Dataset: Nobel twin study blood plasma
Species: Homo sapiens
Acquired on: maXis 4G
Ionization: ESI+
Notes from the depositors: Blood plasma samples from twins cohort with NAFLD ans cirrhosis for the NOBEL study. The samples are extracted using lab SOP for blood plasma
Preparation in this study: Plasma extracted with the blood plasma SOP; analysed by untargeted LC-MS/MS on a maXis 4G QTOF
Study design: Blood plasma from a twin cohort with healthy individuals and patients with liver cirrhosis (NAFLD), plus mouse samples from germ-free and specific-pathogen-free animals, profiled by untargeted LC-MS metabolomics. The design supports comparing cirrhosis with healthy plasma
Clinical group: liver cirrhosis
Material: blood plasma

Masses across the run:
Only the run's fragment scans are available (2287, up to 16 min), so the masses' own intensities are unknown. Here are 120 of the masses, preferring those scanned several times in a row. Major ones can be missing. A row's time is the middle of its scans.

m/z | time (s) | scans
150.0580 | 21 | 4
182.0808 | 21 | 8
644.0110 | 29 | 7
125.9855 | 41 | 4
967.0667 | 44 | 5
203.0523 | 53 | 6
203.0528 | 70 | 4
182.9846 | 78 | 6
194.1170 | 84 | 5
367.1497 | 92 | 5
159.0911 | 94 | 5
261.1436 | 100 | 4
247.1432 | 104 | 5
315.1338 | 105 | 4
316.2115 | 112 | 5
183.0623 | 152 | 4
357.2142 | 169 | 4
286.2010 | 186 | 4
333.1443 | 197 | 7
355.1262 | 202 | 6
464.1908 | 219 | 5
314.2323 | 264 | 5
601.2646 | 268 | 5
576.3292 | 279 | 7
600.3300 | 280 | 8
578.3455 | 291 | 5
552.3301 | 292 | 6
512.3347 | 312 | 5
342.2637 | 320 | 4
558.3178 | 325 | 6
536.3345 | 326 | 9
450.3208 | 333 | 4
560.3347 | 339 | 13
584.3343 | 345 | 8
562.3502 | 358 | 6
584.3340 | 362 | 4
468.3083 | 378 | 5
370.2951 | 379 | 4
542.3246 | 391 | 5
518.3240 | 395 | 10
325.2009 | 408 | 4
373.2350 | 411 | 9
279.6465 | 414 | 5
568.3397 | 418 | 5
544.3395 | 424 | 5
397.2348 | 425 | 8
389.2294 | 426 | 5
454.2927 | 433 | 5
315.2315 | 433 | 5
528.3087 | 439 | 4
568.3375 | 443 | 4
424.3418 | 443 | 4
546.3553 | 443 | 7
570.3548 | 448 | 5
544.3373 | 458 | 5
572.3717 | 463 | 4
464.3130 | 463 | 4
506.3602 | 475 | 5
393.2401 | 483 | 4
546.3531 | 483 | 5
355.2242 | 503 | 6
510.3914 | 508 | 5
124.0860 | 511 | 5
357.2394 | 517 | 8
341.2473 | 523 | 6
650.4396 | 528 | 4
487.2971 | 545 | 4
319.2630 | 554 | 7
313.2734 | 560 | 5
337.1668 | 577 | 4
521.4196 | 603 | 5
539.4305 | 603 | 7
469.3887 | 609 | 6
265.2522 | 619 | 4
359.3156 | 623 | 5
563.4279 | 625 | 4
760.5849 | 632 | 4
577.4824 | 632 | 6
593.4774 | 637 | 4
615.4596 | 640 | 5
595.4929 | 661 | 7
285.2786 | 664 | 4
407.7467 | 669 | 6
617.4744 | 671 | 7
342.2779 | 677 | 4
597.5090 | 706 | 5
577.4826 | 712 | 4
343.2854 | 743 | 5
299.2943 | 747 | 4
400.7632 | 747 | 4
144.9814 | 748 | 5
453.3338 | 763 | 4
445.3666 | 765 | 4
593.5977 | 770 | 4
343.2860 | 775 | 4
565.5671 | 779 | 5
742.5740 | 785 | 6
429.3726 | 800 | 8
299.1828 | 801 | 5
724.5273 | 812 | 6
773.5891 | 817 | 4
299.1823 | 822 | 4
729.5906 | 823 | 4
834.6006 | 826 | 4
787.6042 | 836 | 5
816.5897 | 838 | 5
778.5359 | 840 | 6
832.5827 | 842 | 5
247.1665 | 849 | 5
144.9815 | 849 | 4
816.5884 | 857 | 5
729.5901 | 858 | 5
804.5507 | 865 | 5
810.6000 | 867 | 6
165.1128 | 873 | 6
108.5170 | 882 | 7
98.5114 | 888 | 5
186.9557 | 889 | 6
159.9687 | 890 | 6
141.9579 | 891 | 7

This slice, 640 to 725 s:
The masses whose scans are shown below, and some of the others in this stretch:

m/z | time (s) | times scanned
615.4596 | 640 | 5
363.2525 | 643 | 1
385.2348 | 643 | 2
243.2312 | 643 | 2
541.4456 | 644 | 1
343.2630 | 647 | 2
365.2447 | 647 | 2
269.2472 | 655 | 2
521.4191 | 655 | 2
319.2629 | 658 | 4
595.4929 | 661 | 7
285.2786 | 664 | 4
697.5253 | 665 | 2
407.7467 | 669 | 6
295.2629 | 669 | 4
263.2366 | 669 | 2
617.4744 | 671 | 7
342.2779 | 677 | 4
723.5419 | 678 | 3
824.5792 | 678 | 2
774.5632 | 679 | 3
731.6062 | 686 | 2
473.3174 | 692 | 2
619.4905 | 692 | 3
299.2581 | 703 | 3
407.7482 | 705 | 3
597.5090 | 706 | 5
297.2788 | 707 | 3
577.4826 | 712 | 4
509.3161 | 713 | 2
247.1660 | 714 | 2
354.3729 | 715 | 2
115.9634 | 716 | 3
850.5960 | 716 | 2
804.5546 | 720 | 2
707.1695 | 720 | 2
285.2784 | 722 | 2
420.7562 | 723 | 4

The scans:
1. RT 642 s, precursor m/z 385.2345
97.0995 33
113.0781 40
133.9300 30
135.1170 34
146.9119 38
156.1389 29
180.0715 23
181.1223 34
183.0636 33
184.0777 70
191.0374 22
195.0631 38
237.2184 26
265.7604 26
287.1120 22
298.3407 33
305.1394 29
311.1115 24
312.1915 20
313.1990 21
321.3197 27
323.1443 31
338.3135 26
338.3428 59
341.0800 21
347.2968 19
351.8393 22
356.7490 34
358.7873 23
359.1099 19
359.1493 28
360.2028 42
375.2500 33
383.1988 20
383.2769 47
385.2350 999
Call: Ion formula C22H34NaO4+; adduct and structure open. Another ion of the same compound would help confirm this.

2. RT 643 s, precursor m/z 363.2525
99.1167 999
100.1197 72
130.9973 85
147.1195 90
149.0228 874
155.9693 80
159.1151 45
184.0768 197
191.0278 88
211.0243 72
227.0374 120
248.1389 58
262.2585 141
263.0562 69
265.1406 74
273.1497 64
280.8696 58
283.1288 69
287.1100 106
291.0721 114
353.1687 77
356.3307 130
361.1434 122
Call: Ion formula C22H35O4+; adduct and structure open. Likely class: Benzene and substituted derivatives.
Fragment ions: 99.1167 = C7H15+; 149.0228 = C8H5O3+
Chance of each structure for C22H34O4 [M+H]+: Diisoheptyl phthalate, CC(C)CCCCOC(=O)c1ccccc1C(=O)OCCCCC(C)C (0.11); Diheptyl phthalate, CCCCCCCOC(=O)c1ccccc1C(=O)OCCCCCCC (0.07); bis(3-ethylpentan-3-yl) benzene-1,2-dicarboxylate, CCC(CC)(CC)OC(=O)c1ccccc1C(=O)OC(CC)(CC)CC (0.03); none of these (0.79)

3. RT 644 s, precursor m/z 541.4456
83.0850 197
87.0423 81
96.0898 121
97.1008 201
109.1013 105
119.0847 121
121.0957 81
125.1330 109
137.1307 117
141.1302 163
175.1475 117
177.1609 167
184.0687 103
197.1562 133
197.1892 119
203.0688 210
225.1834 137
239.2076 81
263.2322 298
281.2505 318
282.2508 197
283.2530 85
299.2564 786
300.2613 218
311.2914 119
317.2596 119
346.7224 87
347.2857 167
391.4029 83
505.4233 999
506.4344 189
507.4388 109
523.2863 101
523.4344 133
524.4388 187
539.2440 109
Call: Ion formula C32H61O6+; adduct and structure open.
Fragment ions: 83.0850 = C6H11+; 97.1008 = C7H13+; 109.1013 = C8H13+; 119.0847 = C9H11+; 175.1475 = C13H19+; 197.1892 = C13H25O+; 225.1834 = C14H25O2+; 299.2564 = C18H35O3+; 311.2914 = C20H39O2+; 505.4233 = C32H57O4+ (2 H2O lost); 523.4344 = C32H59O5+ (H2O lost)

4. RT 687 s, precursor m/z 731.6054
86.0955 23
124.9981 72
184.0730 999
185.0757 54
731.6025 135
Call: Ion formula C41H84N2O6P+; adduct and structure open.
Fragment ions: 124.9981 = C4HN2O3+; 184.0730 = C5H15NO4P+; 731.6025 = precursor

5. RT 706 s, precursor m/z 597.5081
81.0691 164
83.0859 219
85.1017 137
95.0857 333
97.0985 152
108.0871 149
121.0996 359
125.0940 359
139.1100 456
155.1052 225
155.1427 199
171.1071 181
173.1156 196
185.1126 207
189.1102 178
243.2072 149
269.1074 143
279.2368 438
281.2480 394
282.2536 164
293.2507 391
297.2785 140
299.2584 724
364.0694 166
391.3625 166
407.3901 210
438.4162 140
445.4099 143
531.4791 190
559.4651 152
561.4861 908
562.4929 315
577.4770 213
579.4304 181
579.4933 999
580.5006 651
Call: Ion formula C36H69O6+; adduct and structure open.
Fragment ions: 81.0691 = C6H9+; 83.0859 = C6H11+; 85.1017 = C6H13+; 95.0857 = C7H11+; 155.1052 = C9H15O2+; 155.1427 = C10H19O+; 173.1156 = C9H17O3+; 189.1102 = C9H17O4+; 281.2480 = C18H33O2+; 297.2785 = C19H37O2+; 299.2584 = C18H35O3+; 561.4861 = C36H65O4+ (2 H2O lost); 562.4929 = C36H66O4+•; 579.4933 = C36H67O5+ (H2O lost)

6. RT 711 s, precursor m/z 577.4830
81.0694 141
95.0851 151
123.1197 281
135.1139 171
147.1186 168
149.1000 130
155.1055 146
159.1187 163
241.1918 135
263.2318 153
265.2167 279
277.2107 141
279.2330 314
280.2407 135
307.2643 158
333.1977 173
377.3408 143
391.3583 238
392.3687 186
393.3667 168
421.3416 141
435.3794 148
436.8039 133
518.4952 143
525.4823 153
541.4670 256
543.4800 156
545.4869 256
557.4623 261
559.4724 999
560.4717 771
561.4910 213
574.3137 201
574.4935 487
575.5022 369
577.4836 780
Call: Tentative composition C36H65O5+. Much of the strong signal is not assigned to this ion.

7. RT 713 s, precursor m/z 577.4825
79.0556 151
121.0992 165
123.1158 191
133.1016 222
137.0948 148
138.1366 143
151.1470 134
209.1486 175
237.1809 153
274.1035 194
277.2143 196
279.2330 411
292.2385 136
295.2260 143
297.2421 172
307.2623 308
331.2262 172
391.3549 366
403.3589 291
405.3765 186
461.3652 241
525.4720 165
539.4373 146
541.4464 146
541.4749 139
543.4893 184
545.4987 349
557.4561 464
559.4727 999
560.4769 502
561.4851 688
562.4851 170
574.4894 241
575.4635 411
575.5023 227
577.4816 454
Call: Ion formula C36H65O5+; adduct and structure open.

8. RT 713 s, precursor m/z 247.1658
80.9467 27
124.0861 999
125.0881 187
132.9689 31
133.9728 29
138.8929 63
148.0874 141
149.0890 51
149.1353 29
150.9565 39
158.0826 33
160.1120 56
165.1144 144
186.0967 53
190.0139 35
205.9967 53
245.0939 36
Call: Ion formula C12H19N6+; adduct and structure open. A better scan would help confirm this.
Fragment ions: 124.0861 = C6H10N3+ (C6H9N3 lost)

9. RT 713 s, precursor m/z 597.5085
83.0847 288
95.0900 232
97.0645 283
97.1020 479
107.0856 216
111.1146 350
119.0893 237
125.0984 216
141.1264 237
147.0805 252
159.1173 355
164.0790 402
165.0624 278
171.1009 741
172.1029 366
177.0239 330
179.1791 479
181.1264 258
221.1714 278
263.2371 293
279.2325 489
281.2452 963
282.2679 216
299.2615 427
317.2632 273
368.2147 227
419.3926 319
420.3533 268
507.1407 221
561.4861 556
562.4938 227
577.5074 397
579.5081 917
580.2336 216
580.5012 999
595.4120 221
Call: Tentative composition C36H69O6+.

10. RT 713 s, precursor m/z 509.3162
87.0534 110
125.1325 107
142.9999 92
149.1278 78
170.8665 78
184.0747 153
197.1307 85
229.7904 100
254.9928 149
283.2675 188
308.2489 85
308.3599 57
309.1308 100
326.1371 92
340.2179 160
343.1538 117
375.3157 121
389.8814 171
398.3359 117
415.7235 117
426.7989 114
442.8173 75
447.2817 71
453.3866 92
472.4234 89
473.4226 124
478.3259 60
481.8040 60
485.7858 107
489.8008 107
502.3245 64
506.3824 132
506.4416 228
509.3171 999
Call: Fragments with one fitting formula: 149.1278 C6H17N2O2+, 125.1325 C9H17+. No formula scored well. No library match.

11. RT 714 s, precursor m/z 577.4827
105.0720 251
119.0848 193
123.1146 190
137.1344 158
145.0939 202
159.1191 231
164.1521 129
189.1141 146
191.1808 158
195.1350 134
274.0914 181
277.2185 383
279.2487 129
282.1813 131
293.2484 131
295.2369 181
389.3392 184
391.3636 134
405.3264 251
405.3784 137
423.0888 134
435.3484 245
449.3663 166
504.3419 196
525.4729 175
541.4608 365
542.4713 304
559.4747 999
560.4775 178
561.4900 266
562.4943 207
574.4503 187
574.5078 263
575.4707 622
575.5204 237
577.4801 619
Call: Tentative composition C36H65O5+.

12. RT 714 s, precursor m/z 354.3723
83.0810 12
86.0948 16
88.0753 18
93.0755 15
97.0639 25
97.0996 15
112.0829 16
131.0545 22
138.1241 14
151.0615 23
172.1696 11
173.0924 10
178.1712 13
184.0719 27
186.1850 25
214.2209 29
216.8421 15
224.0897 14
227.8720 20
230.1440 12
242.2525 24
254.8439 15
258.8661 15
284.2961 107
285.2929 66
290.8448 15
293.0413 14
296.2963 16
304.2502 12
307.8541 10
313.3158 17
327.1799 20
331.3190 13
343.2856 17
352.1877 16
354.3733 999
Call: C23H48NO+; most likely C23H47NO as [M+H]+. No structure assigned.

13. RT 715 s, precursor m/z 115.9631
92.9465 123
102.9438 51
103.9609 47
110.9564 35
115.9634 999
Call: Likely inorganic or metal-containing ion.

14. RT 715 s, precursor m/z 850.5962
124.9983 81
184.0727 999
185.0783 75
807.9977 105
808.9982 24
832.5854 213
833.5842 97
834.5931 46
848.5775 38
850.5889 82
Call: Probably PC 40:6;O, C48H84NO9P, as [M+H]+.
Fragment ions: 124.9983 = C2H6O4P+; 184.0727 = C5H15NO4P+; 832.5854 = C48H83NO8P+ (H2O lost); 850.5889 = precursor

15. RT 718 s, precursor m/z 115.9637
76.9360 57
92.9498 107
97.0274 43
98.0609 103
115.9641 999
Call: Likely inorganic or metal-containing ion. A better scan would help confirm this.

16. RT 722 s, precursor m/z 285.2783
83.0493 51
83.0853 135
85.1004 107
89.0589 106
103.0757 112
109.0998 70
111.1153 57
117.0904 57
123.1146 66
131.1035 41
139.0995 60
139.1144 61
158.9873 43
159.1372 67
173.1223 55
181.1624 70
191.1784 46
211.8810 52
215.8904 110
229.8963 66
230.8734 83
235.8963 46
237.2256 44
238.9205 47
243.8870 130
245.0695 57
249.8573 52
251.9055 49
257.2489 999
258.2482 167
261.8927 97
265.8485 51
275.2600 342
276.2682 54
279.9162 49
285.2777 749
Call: C18H37O2+; most likely C18H36O2 as [M+H]+. No structure assigned.

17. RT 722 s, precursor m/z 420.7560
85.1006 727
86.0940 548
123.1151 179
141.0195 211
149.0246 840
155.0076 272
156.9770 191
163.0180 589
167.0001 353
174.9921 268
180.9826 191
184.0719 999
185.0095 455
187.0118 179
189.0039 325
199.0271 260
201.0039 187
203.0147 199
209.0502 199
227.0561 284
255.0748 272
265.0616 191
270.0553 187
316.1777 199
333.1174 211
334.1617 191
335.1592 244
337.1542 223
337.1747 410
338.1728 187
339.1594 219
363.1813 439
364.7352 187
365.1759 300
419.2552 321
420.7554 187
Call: Fragments with one fitting formula: 85.1006 C6H13+. No formula scored well. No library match.

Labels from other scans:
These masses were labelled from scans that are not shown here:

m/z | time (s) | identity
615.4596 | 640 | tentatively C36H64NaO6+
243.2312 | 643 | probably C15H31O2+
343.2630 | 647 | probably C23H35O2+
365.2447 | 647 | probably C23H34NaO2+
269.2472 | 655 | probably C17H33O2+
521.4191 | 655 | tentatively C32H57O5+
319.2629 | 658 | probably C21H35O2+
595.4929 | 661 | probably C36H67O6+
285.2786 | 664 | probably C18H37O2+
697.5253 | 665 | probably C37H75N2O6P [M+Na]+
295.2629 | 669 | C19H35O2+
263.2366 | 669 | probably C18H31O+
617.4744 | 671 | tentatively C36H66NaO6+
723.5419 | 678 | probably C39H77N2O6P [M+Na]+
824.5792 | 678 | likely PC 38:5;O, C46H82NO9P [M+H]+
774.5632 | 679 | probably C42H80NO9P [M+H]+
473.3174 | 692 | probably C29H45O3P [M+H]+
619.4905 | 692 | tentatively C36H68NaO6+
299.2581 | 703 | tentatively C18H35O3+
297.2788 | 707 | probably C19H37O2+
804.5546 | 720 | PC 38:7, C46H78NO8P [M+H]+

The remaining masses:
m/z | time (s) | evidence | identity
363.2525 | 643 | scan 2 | C22H35O4+
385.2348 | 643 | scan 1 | probably C22H34NaO4+
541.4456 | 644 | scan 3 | C32H61O6+
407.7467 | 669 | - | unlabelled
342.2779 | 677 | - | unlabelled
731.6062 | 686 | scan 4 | C41H84N2O6P+
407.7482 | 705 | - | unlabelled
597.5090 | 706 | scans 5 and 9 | C36H69O6+
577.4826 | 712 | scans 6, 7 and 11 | tentatively C36H65O5+ (the spectrum may be mixed)
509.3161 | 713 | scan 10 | unlabelled
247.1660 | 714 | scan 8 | probably C12H19N6+
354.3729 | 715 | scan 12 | probably C23H47NO [M+H]+
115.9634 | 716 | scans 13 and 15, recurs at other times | probably an inorganic or metal-containing ion (perhaps background, or a peak's tail)
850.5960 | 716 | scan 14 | likely PC 40:6;O, C48H84NO9P [M+H]+
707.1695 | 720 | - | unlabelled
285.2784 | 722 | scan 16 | probably C18H36O2 [M+H]+
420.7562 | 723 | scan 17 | unlabelled